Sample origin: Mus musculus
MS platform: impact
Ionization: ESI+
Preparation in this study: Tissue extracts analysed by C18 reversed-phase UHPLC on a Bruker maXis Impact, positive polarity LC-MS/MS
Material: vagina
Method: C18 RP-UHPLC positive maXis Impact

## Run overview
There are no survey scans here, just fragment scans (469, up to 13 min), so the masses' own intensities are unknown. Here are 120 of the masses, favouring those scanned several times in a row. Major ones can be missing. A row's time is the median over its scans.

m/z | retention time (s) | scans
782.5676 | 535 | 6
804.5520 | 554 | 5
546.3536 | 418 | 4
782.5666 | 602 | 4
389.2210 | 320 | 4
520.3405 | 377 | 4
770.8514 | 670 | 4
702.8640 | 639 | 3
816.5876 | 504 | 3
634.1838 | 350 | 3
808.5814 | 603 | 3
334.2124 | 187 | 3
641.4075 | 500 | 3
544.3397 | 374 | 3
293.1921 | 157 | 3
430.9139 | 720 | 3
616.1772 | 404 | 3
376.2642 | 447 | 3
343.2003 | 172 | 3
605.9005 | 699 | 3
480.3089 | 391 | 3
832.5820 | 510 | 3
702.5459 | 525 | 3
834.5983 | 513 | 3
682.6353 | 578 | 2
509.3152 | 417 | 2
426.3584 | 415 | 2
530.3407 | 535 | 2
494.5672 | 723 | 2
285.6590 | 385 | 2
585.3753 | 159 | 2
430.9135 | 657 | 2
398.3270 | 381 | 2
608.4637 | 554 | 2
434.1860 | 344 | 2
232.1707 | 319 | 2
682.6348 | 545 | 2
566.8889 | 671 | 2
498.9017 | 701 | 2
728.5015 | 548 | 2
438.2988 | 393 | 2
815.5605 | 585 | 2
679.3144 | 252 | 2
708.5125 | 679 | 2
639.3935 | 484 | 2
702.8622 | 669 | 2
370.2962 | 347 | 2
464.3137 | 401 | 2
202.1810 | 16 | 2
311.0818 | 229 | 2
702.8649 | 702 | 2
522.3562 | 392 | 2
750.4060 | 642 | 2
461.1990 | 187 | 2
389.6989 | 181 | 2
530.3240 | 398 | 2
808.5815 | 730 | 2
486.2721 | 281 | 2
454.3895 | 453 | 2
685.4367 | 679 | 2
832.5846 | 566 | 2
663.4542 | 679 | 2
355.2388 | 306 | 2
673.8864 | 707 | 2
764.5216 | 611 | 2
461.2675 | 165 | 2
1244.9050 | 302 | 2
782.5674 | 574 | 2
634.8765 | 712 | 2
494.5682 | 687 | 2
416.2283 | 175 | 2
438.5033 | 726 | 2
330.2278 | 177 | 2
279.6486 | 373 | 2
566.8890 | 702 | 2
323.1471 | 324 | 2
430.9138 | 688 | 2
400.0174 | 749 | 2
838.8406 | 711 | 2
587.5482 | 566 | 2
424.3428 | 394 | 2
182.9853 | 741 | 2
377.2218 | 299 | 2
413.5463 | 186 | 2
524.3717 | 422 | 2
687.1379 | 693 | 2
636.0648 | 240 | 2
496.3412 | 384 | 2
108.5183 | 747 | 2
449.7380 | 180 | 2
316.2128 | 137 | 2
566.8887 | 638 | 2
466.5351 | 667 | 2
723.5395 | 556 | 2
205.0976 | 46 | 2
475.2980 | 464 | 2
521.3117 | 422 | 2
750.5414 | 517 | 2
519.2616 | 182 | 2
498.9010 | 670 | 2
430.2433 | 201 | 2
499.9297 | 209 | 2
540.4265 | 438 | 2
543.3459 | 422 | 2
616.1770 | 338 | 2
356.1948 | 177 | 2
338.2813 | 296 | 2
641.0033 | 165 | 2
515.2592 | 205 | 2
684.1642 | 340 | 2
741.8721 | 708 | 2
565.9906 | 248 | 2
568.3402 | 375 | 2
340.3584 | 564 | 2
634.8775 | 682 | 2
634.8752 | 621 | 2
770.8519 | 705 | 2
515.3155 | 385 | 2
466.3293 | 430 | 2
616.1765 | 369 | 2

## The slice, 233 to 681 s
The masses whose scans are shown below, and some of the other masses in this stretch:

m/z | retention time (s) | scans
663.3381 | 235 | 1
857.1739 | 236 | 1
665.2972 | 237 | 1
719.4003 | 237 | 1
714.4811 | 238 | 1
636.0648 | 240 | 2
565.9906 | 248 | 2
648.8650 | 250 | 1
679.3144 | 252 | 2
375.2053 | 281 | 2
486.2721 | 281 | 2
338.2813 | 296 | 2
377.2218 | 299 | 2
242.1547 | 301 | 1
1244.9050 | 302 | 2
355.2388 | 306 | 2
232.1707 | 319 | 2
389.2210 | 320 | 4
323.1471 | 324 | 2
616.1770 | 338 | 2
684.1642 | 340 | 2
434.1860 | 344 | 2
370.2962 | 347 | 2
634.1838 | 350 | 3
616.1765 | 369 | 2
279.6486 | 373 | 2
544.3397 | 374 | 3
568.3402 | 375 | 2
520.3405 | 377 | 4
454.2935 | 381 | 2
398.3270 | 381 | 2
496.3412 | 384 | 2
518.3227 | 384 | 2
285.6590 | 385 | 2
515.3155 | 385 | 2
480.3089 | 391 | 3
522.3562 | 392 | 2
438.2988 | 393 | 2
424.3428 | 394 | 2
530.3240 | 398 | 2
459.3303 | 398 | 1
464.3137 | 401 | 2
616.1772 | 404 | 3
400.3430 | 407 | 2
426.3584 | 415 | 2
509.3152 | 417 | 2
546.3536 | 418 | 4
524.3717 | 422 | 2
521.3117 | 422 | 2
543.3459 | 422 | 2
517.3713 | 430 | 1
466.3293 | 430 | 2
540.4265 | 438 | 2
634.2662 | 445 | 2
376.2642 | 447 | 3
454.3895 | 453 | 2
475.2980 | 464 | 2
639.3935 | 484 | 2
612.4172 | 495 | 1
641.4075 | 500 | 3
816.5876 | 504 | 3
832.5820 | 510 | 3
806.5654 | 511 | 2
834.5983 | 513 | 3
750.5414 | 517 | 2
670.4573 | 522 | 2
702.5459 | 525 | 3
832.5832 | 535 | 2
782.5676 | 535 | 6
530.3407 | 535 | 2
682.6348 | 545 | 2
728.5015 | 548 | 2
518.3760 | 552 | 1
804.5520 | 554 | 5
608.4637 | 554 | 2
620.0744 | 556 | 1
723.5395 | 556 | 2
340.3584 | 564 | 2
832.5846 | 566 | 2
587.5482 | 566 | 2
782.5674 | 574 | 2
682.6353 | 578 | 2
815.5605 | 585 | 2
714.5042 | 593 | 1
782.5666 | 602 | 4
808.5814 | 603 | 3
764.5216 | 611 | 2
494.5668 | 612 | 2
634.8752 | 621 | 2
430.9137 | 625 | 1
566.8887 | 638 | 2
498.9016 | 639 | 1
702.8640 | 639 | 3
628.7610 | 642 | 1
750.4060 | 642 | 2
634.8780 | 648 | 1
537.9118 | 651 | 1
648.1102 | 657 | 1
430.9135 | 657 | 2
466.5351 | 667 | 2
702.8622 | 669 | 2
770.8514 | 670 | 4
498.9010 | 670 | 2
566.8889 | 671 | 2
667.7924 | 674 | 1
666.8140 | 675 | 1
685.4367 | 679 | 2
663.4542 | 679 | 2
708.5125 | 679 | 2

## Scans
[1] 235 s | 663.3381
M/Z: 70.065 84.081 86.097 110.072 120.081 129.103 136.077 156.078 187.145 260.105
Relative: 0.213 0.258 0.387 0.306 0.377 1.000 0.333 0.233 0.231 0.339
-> By mass alone: 129.103 C6H13N2O+, 120.081 C8H10N+, 86.097 C5H12N+, 84.081 C5H10N+, 70.065 C4H8N+. Commonly read as 120.081 (phenylalanine immonium), 86.097 (leucine or isoleucine immonium), 84.081 (lysine or pipecolate immonium), though other structures fit.

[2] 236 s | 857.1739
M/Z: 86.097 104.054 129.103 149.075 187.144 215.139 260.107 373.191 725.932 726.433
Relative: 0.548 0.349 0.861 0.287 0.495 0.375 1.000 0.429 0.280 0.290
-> By mass alone: 129.103 C6H13N2O+, 86.097 C5H12N+. Commonly read as 86.097 (leucine or isoleucine immonium), though other structures fit.

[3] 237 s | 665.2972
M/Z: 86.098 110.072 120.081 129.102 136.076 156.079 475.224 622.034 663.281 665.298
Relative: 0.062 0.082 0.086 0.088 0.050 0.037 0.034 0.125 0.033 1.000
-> By mass alone: 120.081 C8H10N+, 110.072 C5H8N3+, 86.098 C5H12N+. Commonly read as 120.081 (phenylalanine immonium), 110.072 (histidine immonium), 86.098 (leucine or isoleucine immonium), though other structures fit.

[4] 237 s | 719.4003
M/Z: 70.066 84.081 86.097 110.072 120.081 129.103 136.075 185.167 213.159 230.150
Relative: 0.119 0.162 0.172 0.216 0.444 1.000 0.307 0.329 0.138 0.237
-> By mass alone: 129.103 C6H13N2O+, 120.081 C8H10N+, 110.072 C5H8N3+, 86.097 C5H12N+, 84.081 C5H10N+, 70.066 C4H8N+. Commonly read as 120.081 (phenylalanine immonium), 110.072 (histidine immonium), 86.097 (leucine or isoleucine immonium), though other structures fit.

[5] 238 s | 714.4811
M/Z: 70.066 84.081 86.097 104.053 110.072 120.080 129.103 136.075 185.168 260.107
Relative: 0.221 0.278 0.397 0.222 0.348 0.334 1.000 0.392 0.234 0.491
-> By mass alone: 129.103 C6H13N2O+, 110.072 C5H8N3+, 86.097 C5H12N+, 84.081 C5H10N+, 70.066 C4H8N+. Commonly read as 110.072 (histidine immonium), 86.097 (leucine or isoleucine immonium), 84.081 (lysine or pipecolate immonium), though other structures fit.

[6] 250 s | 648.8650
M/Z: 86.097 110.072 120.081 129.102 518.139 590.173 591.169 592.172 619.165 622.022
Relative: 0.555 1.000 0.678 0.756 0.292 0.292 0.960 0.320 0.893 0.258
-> By mass alone: 120.081 C8H10N+, 110.072 C5H8N3+, 86.097 C5H12N+. Commonly read as 120.081 (phenylalanine immonium), 110.072 (histidine immonium), 86.097 (leucine or isoleucine immonium), though other structures fit.

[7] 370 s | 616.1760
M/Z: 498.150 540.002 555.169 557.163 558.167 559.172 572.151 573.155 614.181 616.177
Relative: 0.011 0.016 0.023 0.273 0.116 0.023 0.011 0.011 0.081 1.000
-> Ion C22H25F3N9O9+; neutral C22H24F3N9O9, RDBE 14; structure open.
Fragment ions: 572.151 = C20H21F3N9O8+; 616.177 = C22H25F3N9O9+ (precursor)

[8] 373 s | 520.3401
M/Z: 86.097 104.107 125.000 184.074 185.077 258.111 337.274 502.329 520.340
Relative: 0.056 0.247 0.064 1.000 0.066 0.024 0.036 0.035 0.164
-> LPC 18:2, C26H50NO7P, [M+H]+; lysophosphatidylcholine by its class-specific fragments.
Fragment ions: 86.097 = C5H12N+; 104.107 = C5H14NO+; 125.000 = C2H6O4P+; 184.074 = C5H15NO4P+; 520.340 = C26H51NO7P+ (precursor)

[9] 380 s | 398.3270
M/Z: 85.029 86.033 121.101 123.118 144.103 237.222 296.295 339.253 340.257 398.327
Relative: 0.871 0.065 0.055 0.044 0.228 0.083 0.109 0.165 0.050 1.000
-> acylcarnitine; CAR 16:1; C23H43NO4; [M+H]+.
Fragment ions: 85.029 = C4H5O2+; 121.101 = C9H13+; 123.118 = C9H15+; 144.103 = C7H14NO2+; 237.222 = C16H29O+; 296.295 = C19H38NO+; 339.253 = C20H35O4+; 398.327 = C23H44NO4+ (precursor)

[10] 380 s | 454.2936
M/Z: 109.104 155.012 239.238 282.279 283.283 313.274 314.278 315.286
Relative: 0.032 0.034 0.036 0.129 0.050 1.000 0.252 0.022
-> Lipid: LPE 16:0 (C21H44NO7P, [M+H]+).
Fragment ions: 282.279 = C18H36NO+; 313.274 = C19H37O3+

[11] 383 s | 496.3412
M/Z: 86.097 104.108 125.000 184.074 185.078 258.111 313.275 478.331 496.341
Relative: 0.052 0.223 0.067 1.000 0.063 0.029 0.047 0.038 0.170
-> LPC 16:0, C24H50NO7P, [M+H]+; lysophosphatidylcholine by its class-specific fragments.
Fragment ions: 86.097 = C5H12N+; 104.108 = C5H14NO+; 125.000 = C2H6O4P+; 184.074 = C5H15NO4P+; 313.275 = C19H37O3+; 496.341 = C24H51NO7P+ (precursor)

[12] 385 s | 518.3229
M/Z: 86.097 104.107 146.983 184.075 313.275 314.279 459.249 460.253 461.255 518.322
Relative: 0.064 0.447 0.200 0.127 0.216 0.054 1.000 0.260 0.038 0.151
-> Elutes with scan 11, and together they fit one molecule, C24H50NO7P, as [M+H]+ there and [M+Na]+ here. Level 3: C24H50NO7P | [M+Na]+ | LPC 16:0 or isomer.
Fragment ions: 86.097 = C5H12N+; 104.107 = C5H14NO+; 146.983 = C2H5NaO4P+; 313.275 = C19H37O3+; 459.249 = C21H41NaO7P+

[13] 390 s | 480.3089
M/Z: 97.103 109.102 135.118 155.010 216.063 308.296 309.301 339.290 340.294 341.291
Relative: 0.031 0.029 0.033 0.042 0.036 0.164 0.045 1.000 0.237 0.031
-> Level 3: LPE 18:1 | C23H46NO7P | [M+H]+.
Fragment ions: 155.010 = C3H8O5P+; 308.296 = C20H38NO+; 339.290 = C21H39O3+

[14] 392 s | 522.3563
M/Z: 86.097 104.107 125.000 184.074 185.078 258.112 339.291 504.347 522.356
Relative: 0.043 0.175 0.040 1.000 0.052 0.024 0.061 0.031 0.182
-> Lipid: LPC 18:1 (C26H52NO7P, [M+H]+).
Fragment ions: 86.097 = C5H12N+; 104.107 = C5H14NO+; 184.074 = C5H15NO4P+; 339.291 = C21H39O3+; 522.356 = C26H53NO7P+ (precursor)

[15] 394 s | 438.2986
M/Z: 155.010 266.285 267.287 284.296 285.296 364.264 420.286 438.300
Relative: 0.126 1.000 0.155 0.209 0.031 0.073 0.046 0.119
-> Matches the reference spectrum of LPE O-16:1: C21H44NO6P, ion [M+H]+.
Fragment ions: 155.010 = C3H8O5P+; 266.285 = C18H36N+; 284.296 = C18H38NO+; 438.300 = C21H45NO6P+ (precursor)

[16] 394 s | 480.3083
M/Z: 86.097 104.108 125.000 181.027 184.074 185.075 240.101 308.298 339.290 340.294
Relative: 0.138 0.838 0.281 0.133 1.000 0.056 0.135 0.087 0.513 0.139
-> Ion formula C23H47NO7P+; adduct and structure open. Class: Glycerophospholipids.
Fragment ions: 86.097 = C5H12N+; 104.108 = C5H14NO+; 125.000 = C2H6O4P+; 181.027 = C5H10O5P+; 184.074 = C5H15NO4P+; 240.101 = C8H19NO5P+; 339.290 = C21H39O3+

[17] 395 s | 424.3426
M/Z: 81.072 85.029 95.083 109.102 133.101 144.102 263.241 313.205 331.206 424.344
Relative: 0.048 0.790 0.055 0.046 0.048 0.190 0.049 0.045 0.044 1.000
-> Ion formula C25H46NO4+; adduct and structure open. Class: Fatty Acyls.
Fragment ions: 85.029 = C4H5O2+; 109.102 = C8H13+; 133.101 = C10H13+; 144.102 = C7H14NO2+; 424.344 = C25H46NO4+ (precursor)

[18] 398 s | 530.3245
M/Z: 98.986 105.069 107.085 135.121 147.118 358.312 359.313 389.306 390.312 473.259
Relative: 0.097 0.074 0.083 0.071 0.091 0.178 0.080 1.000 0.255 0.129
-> LPE 22:4, C27H48NO7P, [M+H]+; lysophosphatidylethanolamine by its class-specific fragments. Double-bond position and branching are not determined.
Fragment ions: 107.085 = C8H11+; 147.118 = C11H15+; 358.312 = C24H40NO+; 389.306 = C25H41O3+

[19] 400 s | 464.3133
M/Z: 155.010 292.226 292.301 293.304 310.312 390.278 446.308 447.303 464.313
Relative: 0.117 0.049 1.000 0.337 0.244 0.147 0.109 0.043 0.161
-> Ion C23H47NO6P+, likely [M+H]+ of C23H46NO6P; structure open. Class: Glycerophospholipids.
Candidates for C23H46NO6P [M+H]+, with the chance of each: CCCCCC=CCC=CCCCCCCCCNCCOP(=O)(O)OCC(O)CO (in silico), p=0.14; not listed, p=0.86
Fragment ions: 292.301 = C20H38N+; 310.312 = C20H40NO+; 390.278 = C20H41NO4P+; 464.313 = C23H47NO6P+ (precursor)

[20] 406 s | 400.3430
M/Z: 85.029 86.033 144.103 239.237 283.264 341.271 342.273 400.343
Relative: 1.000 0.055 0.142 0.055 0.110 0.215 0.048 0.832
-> Fragments are those of a acylcarnitine. Mass fits CAR 16:0, C23H45NO4, as [M+H]+.
Fragment ions: 85.029 = C4H5O2+; 144.103 = C7H14NO2+; 239.237 = C16H31O+; 283.264 = C18H35O2+; 341.271 = C20H37O4+; 400.343 = C23H46NO4+ (precursor)

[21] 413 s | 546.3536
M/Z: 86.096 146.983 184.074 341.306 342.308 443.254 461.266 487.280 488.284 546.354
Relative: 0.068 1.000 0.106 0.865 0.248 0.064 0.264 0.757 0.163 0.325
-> [M+Na]+ of C26H54NO7P. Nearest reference: LPC 18:0; the fit is partial. Compound class: lysophosphatidylcholine.
Fragment ions: 146.983 = C2H5NaO4P+; 341.306 = C21H41O3+; 443.254 = C21H41NaO6P+; 487.280 = C23H45NaO7P+; 546.354 = C26H54NNaO7P+ (precursor)

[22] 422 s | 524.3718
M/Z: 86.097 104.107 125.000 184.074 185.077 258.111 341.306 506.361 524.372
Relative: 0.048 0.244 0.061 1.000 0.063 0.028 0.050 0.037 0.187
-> Appears at about the same time as scan 21, and together they fit one molecule, C26H54NO7P, as [M+Na]+ there and [M+H]+ here. Fragments are those of a lysophosphatidylcholine. Mass fits LPC 18:0, C26H54NO7P, as [M+H]+.
Fragment ions: 86.097 = C5H12N+; 104.107 = C5H14NO+; 125.000 = C2H6O4P+; 184.074 = C5H15NO4P+; 341.306 = C21H41O3+; 524.372 = C26H55NO7P+ (precursor)

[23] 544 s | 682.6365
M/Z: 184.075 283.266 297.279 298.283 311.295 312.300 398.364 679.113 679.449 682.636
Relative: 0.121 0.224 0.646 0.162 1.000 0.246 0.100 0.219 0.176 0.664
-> Tentative composition C42H84NO5+.
Fragment ions: 297.279 = C19H37O2+; 311.295 = C20H39O2+; 398.364 = C24H48NO3+; 682.636 = C42H84NO5+ (precursor)

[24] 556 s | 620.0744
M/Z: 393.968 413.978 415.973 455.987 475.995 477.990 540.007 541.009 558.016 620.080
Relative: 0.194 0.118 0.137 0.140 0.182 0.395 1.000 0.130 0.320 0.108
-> Likely inorganic or metal-containing ion.

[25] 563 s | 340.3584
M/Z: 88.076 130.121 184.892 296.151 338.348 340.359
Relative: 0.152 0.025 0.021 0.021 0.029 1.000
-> Ion C22H46NO+, likely [M+H]+ of C22H45NO; structure open.
Candidates for C22H45NO [M+H]+, with the chance of each: Docosanamide, CCCCCCCCCCCCCCCCCCCCCC(N)=O, p=0.04; 4-octadecylmorpholine, CCCCCCCCCCCCCCCCCCN1CCOCC1, p=0.04; N-octadecylbutanamide, CCCCCCCCCCCCCCCCCCNC(=O)CCC, p=0.03; not listed, p=0.89
Fragment ions: 88.076 = C4H10NO+; 340.359 = C22H46NO+ (precursor)

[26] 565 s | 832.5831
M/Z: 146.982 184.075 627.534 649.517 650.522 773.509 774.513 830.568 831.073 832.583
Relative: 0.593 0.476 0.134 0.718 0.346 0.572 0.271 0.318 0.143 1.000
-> Tentative composition C46H84NNaO8P+. Class: Glycerophospholipids.
Fragment ions: 146.982 = C2H5NaO4P+; 627.534 = C39H72NaO4+; 773.509 = C43H75NaO8P+; 832.583 = C46H84NNaO8P+ (precursor)

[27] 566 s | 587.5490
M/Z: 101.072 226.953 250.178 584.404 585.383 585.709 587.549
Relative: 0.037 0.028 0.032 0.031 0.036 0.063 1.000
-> Likely inorganic or metal-containing ion. This scan alone may not settle the call.

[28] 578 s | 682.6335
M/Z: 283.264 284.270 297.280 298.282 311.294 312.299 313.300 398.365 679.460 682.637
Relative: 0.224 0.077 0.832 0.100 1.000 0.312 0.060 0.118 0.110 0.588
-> Tentative composition C42H84NO5+.
Fragment ions: 283.264 = C18H35O2+; 297.280 = C19H37O2+; 311.294 = C20H39O2+; 398.365 = C24H48NO3+; 682.637 = C42H84NO5+ (precursor)

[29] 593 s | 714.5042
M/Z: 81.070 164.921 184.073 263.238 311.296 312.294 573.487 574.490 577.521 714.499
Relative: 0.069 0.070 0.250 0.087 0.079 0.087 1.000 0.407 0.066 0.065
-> Ion formula C39H73NO8P+; adduct and structure open.

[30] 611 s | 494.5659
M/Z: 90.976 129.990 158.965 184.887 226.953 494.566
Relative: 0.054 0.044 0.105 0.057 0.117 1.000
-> Likely inorganic or metal-containing ion.

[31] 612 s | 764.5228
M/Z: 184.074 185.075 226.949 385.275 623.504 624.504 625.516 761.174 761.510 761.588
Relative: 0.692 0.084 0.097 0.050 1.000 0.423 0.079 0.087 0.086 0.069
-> Ion formula C43H75NO8P+; adduct and structure open. Class: Glycerophospholipids.
Fragment ions: 184.074 = C5H15NO4P+; 385.275 = C25H37O3+; 624.504 = C40H66NO4+

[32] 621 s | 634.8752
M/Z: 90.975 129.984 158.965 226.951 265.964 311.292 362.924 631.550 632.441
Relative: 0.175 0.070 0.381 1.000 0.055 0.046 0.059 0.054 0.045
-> Likely salt cluster ion.

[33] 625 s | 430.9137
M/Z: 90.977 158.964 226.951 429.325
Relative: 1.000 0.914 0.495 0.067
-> Likely salt cluster ion.

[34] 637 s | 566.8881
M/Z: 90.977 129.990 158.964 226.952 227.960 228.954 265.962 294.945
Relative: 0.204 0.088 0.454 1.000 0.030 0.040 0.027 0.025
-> Likely salt cluster ion.

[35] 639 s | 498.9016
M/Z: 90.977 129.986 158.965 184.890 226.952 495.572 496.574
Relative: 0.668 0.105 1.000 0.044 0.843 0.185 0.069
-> Likely salt cluster ion.

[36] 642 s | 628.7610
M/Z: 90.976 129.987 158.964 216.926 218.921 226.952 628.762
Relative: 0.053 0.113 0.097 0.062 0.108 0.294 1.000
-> Likely inorganic or metal-containing ion.

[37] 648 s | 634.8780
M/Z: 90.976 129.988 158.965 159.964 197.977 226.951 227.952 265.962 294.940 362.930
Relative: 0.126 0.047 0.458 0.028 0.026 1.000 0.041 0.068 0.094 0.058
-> Likely salt cluster ion.

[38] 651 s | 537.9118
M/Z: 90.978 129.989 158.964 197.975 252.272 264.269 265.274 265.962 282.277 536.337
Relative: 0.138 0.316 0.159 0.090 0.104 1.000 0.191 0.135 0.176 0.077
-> Likely inorganic or metal-containing ion. This scan alone may not settle the call.

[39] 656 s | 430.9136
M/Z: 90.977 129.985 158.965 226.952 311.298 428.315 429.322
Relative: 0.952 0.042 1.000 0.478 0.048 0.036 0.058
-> Likely salt cluster ion.

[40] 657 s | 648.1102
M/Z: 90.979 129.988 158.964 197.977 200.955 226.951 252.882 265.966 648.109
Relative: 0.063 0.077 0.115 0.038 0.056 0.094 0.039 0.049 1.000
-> Likely inorganic or metal-containing ion.

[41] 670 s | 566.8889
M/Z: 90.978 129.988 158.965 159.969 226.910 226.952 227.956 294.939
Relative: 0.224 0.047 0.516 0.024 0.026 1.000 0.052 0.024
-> Likely salt cluster ion.

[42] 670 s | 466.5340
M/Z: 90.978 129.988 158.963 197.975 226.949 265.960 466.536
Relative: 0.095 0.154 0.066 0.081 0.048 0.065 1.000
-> Likely inorganic or metal-containing ion.

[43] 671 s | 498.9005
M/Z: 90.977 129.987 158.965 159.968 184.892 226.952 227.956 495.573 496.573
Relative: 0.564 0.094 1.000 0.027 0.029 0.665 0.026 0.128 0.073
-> Likely salt cluster ion.

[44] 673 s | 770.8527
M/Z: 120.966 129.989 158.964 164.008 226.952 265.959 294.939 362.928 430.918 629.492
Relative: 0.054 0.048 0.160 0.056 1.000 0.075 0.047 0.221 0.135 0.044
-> Likely salt cluster ion. This scan alone may not settle the call.

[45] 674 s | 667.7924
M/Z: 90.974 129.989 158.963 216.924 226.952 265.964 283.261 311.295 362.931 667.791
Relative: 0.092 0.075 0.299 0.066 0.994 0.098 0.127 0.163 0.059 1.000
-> Likely inorganic or metal-containing ion.

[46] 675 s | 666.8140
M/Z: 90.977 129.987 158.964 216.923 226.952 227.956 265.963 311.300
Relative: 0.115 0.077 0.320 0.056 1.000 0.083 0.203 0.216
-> Likely inorganic or metal-containing ion.

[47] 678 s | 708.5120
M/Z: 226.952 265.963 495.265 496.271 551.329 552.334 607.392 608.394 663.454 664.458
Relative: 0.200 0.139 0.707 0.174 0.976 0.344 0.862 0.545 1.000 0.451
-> Formula candidates: C37H76NO7P2+, score 0.12. Losses from the precursor: C2H7N to 663.454.

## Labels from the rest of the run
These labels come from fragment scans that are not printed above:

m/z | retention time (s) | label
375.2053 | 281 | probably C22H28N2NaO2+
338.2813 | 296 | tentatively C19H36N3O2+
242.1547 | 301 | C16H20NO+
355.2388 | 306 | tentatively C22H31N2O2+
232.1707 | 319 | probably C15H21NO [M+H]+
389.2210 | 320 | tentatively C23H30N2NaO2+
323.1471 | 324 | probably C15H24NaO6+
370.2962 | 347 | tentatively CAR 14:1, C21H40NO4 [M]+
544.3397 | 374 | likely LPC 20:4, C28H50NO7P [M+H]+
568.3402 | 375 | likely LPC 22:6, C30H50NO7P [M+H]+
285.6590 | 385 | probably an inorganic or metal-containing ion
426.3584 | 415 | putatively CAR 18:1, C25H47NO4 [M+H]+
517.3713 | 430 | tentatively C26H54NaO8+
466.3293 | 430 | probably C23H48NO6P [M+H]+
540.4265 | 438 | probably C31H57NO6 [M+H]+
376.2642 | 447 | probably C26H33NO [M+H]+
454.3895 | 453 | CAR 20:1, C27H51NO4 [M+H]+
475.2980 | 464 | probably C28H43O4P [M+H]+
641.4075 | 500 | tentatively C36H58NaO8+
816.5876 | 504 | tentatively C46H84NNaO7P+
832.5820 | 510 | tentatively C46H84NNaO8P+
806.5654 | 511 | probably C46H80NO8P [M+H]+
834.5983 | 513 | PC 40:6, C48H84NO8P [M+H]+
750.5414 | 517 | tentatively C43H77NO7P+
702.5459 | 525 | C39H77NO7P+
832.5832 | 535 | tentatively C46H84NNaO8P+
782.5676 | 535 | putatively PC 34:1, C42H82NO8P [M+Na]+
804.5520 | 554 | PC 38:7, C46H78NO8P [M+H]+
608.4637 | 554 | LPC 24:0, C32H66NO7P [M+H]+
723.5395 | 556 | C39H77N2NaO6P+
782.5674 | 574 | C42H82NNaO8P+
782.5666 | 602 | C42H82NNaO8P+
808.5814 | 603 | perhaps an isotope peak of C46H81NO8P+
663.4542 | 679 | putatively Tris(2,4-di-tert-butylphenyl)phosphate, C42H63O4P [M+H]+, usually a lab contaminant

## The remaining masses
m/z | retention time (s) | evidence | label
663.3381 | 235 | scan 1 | unassigned
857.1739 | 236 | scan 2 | unassigned
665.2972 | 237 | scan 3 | unassigned
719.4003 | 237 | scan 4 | unassigned
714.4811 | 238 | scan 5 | unassigned
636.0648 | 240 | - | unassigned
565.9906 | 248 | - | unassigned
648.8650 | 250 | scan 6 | unassigned
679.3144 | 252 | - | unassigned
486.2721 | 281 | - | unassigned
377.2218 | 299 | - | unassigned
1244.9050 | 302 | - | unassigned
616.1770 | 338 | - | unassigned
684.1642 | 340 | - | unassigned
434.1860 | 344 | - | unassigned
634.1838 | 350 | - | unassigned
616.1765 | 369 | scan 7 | C22H25F3N9O9+
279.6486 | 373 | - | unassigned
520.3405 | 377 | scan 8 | LPC 18:2, C26H50NO7P [M+H]+
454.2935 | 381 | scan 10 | LPE 16:0, C21H44NO7P [M+H]+
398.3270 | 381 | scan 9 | CAR 16:1, C23H43NO4 [M+H]+
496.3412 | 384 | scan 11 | LPC 16:0, C24H50NO7P [M+H]+
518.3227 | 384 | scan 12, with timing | probably [M+Na]+ of the molecule that gives 496.3412 (LPC 16:0)
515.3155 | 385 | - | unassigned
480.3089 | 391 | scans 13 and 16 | LPE 18:1, C23H46NO7P [M+H]+
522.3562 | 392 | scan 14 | LPC 18:1, C26H52NO7P [M+H]+
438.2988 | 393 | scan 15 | putatively LPE O-16:1, C21H44NO6P [M+H]+
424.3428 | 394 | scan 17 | C25H46NO4+
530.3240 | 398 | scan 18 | LPE 22:4, C27H48NO7P [M+H]+
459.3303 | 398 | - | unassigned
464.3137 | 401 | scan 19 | probably C23H46NO6P [M+H]+
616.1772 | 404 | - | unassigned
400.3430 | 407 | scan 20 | CAR 16:0, C23H45NO4 [M+H]+
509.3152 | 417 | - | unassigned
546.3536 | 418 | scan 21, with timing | probably [M+Na]+ of the molecule that gives 524.3717 (LPC 18:0)
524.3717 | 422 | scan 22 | LPC 18:0, C26H54NO7P [M+H]+
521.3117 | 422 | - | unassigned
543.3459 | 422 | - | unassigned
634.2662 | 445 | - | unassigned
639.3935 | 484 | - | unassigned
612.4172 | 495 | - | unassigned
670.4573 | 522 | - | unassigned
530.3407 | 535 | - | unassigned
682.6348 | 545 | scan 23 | tentatively C42H84NO5+
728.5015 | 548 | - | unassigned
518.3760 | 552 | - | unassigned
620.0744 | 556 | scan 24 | probably an inorganic or metal-containing ion
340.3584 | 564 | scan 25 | probably C22H45NO [M+H]+
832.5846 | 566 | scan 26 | tentatively C46H84NNaO8P+
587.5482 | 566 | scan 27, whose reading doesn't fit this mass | unassigned
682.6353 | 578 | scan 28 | tentatively C42H84NO5+
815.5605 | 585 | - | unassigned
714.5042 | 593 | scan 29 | probably C39H73NO8P+
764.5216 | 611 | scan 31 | C43H75NO8P+
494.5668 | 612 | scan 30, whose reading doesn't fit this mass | unassigned
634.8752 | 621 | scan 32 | probably a salt cluster ion
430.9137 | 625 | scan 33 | probably a salt cluster ion
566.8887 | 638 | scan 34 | probably a salt cluster ion
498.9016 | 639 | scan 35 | probably a salt cluster ion
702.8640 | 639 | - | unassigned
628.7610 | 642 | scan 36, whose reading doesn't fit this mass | unassigned
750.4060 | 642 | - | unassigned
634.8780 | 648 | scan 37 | probably a salt cluster ion
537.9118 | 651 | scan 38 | probably an inorganic or metal-containing ion
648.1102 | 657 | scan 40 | probably an inorganic or metal-containing ion
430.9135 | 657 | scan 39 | probably a salt cluster ion
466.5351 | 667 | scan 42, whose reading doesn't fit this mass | unassigned
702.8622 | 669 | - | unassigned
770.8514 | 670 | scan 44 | probably a salt cluster ion
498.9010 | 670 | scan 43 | probably a salt cluster ion
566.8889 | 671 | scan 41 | probably a salt cluster ion
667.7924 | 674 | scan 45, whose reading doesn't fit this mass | unassigned
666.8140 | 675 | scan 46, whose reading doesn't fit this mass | unassigned
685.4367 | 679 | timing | probably [M+Na]+ of the molecule that gives 663.4542 (putatively Tris(2,4-di-tert-butylphenyl)phosphate), usually a lab contaminant
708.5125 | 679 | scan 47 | unassigned

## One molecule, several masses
- At 384 s, 2 masses probably come from one molecule, LPC 16:0 (C24H50NO7P): 496.3412 [M+H]+ and 518.3227 [M+Na]+.
- At 422 s, 2 masses probably come from one molecule, LPC 18:0 (C26H54NO7P): 524.3717 [M+H]+ and 546.3536 [M+Na]+.
- At 679 s, 2 masses probably come from one molecule, putatively Tris(2,4-di-tert-butylphenyl)phosphate (C42H63O4P), usually a lab contaminant: 663.4542 [M+H]+ and 685.4367 [M+Na]+.